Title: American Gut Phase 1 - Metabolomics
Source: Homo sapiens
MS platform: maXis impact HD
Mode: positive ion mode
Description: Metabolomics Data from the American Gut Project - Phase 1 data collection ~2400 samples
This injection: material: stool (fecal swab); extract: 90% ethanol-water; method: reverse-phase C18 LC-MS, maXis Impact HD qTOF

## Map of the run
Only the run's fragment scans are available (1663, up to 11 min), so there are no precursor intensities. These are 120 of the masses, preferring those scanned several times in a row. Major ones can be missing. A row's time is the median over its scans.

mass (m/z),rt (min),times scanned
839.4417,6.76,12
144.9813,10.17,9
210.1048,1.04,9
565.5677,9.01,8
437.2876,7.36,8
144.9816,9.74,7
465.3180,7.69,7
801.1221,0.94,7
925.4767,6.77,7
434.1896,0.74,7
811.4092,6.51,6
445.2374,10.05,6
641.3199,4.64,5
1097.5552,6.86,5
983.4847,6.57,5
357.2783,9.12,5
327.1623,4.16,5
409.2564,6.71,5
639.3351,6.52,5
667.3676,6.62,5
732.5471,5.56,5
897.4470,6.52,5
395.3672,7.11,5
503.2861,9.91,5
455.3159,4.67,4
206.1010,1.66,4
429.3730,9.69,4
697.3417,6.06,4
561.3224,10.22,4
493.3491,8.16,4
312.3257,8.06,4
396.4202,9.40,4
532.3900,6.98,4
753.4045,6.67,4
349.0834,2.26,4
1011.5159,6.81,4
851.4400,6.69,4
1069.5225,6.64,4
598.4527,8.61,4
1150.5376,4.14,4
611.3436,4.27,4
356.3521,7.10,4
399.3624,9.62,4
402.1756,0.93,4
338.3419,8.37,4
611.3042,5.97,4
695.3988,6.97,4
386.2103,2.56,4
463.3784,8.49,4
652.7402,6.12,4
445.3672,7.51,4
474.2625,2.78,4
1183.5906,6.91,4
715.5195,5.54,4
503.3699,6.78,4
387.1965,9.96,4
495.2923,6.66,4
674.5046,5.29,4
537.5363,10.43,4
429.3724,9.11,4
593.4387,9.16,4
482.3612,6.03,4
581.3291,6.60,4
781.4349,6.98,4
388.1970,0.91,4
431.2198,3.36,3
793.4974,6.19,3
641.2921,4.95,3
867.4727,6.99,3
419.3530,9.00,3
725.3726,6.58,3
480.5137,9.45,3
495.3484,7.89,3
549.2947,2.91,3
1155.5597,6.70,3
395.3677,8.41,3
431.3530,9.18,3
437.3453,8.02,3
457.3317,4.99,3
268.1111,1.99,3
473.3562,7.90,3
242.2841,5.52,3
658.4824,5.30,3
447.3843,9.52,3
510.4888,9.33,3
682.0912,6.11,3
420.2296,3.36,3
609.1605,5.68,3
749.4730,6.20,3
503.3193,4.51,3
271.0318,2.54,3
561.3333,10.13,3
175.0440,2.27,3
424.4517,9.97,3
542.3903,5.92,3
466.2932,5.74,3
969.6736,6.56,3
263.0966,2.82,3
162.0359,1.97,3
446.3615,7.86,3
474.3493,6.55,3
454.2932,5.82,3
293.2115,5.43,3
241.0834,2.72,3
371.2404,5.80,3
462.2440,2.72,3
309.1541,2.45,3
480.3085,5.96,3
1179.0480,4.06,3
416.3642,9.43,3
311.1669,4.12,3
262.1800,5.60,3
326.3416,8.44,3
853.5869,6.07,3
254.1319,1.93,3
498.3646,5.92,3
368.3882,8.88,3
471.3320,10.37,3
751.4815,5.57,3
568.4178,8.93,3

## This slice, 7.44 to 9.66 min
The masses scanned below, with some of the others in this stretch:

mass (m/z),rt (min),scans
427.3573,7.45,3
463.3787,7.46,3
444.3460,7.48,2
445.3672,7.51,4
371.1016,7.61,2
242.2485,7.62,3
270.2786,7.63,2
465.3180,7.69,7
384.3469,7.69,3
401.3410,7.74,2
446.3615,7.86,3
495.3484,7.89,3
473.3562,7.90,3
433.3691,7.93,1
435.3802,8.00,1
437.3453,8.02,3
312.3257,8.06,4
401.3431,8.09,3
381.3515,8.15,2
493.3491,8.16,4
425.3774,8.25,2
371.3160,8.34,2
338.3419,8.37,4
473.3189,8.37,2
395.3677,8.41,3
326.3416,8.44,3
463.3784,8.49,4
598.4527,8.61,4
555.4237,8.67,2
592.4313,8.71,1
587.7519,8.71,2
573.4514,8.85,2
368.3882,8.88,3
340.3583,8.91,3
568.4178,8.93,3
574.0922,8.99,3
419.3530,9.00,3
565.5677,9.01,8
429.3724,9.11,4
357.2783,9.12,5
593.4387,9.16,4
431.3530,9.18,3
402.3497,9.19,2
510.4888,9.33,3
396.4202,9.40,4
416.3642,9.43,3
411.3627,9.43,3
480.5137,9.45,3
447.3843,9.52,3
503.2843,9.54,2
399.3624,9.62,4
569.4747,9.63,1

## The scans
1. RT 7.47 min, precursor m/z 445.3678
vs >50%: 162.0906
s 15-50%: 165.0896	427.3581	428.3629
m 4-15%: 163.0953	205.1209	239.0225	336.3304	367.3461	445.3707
Ion formula probably C29H49O3+.

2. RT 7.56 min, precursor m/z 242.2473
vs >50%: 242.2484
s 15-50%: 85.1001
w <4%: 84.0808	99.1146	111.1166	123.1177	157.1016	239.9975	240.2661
Ion formula C15H32NO+; adduct and structure open. This scan alone may not settle the call. (p = 0.94).
Peak formulas, by exact mass:
84.0808 C5H10N+
85.1001 C6H13+
111.1166 C8H15+
242.2484 C15H32NO+ (precursor)

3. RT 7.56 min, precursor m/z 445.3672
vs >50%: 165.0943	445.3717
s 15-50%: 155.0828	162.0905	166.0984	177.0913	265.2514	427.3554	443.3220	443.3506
Precursor loses H2O to 427.3554.

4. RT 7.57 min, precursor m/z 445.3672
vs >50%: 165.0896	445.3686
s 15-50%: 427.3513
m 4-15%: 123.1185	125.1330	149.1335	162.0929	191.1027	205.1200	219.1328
Ion formula probably C29H49O3+.

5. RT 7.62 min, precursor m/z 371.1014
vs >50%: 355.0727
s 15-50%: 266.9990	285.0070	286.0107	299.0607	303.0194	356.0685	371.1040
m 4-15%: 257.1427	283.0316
Reads as siloxane background ion. (p = 0.95)

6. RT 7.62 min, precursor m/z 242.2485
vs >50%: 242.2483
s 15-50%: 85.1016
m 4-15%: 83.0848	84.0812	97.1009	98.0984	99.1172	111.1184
Ion formula C15H32NO+; adduct and structure open. (p = 0.96).
Structure candidates for C15H31NO [M+H]+, most likely first:
octapinol, CCCC(CCC)CC1CCN(CCO)CC1 (14%)
6-Acetamidotridecane, CCCCCCCC(CCCCC)NC(C)=O (4%)
not listed (82%)
Peak formulas, by exact mass:
83.0848 C6H11+
84.0812 C5H10N+
85.1016 C6H13+
97.1009 C7H13+
99.1172 C7H15+
242.2483 C15H32NO+ (precursor)

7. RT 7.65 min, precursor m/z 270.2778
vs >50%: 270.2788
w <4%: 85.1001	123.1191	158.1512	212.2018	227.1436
Ion formula C17H36NO+; adduct and structure open. This scan alone may not settle the call.

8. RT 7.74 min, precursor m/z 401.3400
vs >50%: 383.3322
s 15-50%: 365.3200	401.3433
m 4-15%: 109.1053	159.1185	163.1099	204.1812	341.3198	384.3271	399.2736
Ion formula C27H45O2+; adduct and structure open. (p = 0.99).
Structure candidates for C27H44O2 [M+H]+, most likely first:
alfacalcidol, C=C1C(=CC=C2CCCC3(C)C2CCC3C(C)CCCC(C)C)CC(O)CC1O (30%)
cholesta-5,7-dien-3beta,25-diol, CC(CCCC(C)(C)O)C1CCC2C3=CC=C4CC(O)CCC4(C)C3CCC21C (13%)
cholesta-5,7-dien-3beta,4beta-diol, CC(C)CCCC(C)C1CCC2C3=CC=C4C(O)C(O)CCC4(C)C3CCC21C (5%)
Cholesta-5,7-diene-1,3-diol, CC(C)CCCC(C)C1CCC2C3=CC=C4CC(O)CC(O)C4(C)C3CCC21C (4%)
not listed (48%)
Peak formulas, by exact mass:
341.3198 C25H41+ (loss of C2H4O2)
365.3200 C27H41+ (loss of 2 H2O)
383.3322 C27H43O+ (loss of H2O)
401.3433 C27H45O2+ (precursor)

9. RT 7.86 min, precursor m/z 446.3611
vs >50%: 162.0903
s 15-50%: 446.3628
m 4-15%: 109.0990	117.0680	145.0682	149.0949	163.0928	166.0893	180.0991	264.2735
Ion formula C28H48NO3+; adduct and structure open. (p = 0.93).
Peak formulas, by exact mass:
149.0949 C10H13O+
162.0903 C10H12NO+
446.3628 C28H48NO3+ (precursor)

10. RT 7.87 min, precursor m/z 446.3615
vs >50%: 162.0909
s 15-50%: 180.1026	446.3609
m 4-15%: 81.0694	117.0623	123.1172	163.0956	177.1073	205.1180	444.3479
Ion formula C28H48NO3+; adduct and structure open. (p = 0.98).
Peak formulas, by exact mass:
81.0694 C6H9+
123.1172 C9H15+
162.0909 C10H12NO+
180.1026 C10H14NO2+
446.3609 C28H48NO3+ (precursor)

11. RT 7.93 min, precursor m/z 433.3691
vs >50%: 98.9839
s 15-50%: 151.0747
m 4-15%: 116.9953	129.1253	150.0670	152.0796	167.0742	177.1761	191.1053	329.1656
Ion formula probably C28H49O3+. This scan alone may not settle the call.

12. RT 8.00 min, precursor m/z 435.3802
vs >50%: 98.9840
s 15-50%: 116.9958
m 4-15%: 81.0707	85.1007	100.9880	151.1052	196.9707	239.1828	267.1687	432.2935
Fragments with one fitting formula: 85.1007 C6H13+, 81.0707 C6H9+.

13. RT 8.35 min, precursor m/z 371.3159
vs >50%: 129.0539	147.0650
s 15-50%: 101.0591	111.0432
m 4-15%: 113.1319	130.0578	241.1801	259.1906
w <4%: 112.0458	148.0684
C22H42O4, seen as [M+H]+. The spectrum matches Di(2-ethylhexyl) adipate, O=C(CCCCC(=O)OCC(CC)CCCC)OCC(CC)CCCC (MSI level 2).
Peak formulas, by exact mass:
101.0591 C5H9O2+
111.0432 C6H7O2+
129.0539 C6H9O3+
147.0650 C6H11O4+
241.1801 C14H25O3+
259.1906 C14H27O4+

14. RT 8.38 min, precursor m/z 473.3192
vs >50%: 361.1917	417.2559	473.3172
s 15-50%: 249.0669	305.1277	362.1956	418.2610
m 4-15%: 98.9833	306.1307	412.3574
C29H46O3P+; most likely C29H45O3P as [M+H]+. No structure assigned. (p = 0.90). Likely class: Benzene and substituted derivatives.
Structure candidates for C29H45O3P [M+H]+, most likely first:
CC(C)(C)c1ccc(OP(C)(=O)Oc2ccc(C(C)(C)C)cc2C(C)(C)C)c(C(C)(C)C)c1 (25%)
bis(2,4-ditert-butylphenyl) methyl phosphite, COP(Oc1ccc(C(C)(C)C)cc1C(C)(C)C)Oc1ccc(C(C)(C)C)cc1C(C)(C)C (14%)
Cc1cc(C(C)(C)C)c(OP(O)Oc2ccc(C(C)(C)C)cc2C(C)(C)C)c(C(C)(C)C)c1 (11%)
not listed (50%)
Peak formulas, by exact mass:
249.0669 C13H14O3P+
305.1277 C17H22O3P+
361.1917 C21H30O3P+
417.2559 C25H38O3P+ (loss of C4H8)
473.3172 C29H46O3P+ (precursor)

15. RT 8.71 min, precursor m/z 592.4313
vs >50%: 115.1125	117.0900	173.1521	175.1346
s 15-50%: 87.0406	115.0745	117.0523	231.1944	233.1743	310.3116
Fragments with one fitting formula: 115.1125 C7H15O+.

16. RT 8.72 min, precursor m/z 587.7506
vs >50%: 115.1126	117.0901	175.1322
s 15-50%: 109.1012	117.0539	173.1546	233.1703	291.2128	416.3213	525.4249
Fragments with one fitting formula: 117.0539 C5H9O3+, 109.1012 C8H13+.

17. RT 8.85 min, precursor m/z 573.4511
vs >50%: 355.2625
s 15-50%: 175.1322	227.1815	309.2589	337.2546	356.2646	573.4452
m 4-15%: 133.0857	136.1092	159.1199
Ion formula C36H61O5+; adduct and structure open. (p = 0.91).
Peak formulas, by exact mass:
175.1322 C9H19O3+
309.2589 C23H33+
355.2625 C24H35O2+
573.4452 C36H61O5+ (precursor)

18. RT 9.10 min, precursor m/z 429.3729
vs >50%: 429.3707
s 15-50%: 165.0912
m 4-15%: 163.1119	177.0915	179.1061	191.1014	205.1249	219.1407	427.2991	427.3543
Ion formula C29H49O2+; adduct and structure open. (p = 0.99).
Peak formulas, by exact mass:
163.1119 C11H15O+
165.0912 C10H13O2+
177.0915 C11H13O2+
179.1061 C11H15O2+
429.3707 C29H49O2+ (precursor)

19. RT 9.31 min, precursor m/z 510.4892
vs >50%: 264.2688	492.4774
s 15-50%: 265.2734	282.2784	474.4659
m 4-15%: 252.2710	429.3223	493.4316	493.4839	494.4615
ceramide; Cer 18:1;O2/14:0; C32H63NO3; [M+H]+.
Peak formulas, by exact mass:
264.2688 C18H34N+
282.2784 C18H36NO+
474.4659 C32H60NO+ (loss of 2 H2O)
492.4774 C32H62NO2+ (loss of H2O)

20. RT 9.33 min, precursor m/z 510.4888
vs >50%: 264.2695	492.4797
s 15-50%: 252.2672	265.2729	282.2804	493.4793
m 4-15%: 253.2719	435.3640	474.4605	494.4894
Lipid: Cer 18:1;O2/14:0 (C32H63NO3, [M+H]+).
Peak formulas, by exact mass:
252.2672 C17H34N+
264.2695 C18H34N+

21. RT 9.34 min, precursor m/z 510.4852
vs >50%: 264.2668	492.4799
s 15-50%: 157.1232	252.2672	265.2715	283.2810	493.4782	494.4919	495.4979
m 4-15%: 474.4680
[M+H]+ of Cer 18:1;O2/14:0, C32H63NO3 (rule-based lipid annotation).
Peak formulas, by exact mass:
252.2672 C17H34N+
264.2668 C18H34N+
474.4680 C32H60NO+ (loss of 2 H2O)

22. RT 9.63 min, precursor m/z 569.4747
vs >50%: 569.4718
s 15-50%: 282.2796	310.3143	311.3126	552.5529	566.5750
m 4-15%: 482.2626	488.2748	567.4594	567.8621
No annotation.

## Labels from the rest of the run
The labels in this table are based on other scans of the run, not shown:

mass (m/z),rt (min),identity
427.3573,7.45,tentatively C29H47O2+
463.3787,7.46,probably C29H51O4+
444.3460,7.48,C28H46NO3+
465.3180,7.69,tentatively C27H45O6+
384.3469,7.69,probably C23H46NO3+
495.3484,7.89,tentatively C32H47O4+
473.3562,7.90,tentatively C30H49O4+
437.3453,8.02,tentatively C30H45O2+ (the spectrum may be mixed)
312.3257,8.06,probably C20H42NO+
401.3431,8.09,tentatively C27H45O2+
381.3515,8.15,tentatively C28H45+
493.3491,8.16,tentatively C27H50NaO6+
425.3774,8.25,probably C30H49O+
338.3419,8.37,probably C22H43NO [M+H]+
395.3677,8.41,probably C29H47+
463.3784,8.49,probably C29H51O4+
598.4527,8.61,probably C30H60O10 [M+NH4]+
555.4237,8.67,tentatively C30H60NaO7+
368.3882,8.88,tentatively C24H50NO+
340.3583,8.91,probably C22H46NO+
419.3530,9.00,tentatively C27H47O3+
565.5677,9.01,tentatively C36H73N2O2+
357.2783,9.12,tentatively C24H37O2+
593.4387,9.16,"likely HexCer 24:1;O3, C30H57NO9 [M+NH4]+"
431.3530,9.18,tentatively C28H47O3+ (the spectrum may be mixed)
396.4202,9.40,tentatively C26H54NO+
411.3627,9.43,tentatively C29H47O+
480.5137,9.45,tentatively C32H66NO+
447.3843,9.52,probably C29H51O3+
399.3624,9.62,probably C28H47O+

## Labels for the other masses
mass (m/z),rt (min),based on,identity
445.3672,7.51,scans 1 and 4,tentatively C29H49O3+
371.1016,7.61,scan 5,probably a siloxane background ion
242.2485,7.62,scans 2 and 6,probably C15H32NO+
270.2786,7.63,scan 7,probably C17H36NO+
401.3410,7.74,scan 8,C27H45O2+
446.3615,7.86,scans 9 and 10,C28H48NO3+
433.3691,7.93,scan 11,tentatively C28H49O3+
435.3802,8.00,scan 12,unlabelled
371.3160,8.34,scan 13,"putatively Di(2-ethylhexyl) adipate, C22H42O4 [M+H]+, usually a lab contaminant"
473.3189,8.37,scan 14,probably C29H45O3P [M+H]+
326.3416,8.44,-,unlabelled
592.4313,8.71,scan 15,unlabelled
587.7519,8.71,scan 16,unlabelled
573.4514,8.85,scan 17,C36H61O5+
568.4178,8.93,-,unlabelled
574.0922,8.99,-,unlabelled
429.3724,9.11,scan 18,C29H49O2+
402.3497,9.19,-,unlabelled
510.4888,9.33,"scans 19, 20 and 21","Cer 18:1;O2/14:0, C32H63NO3 [M+H]+"
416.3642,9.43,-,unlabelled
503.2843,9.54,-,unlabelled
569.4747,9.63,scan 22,unlabelled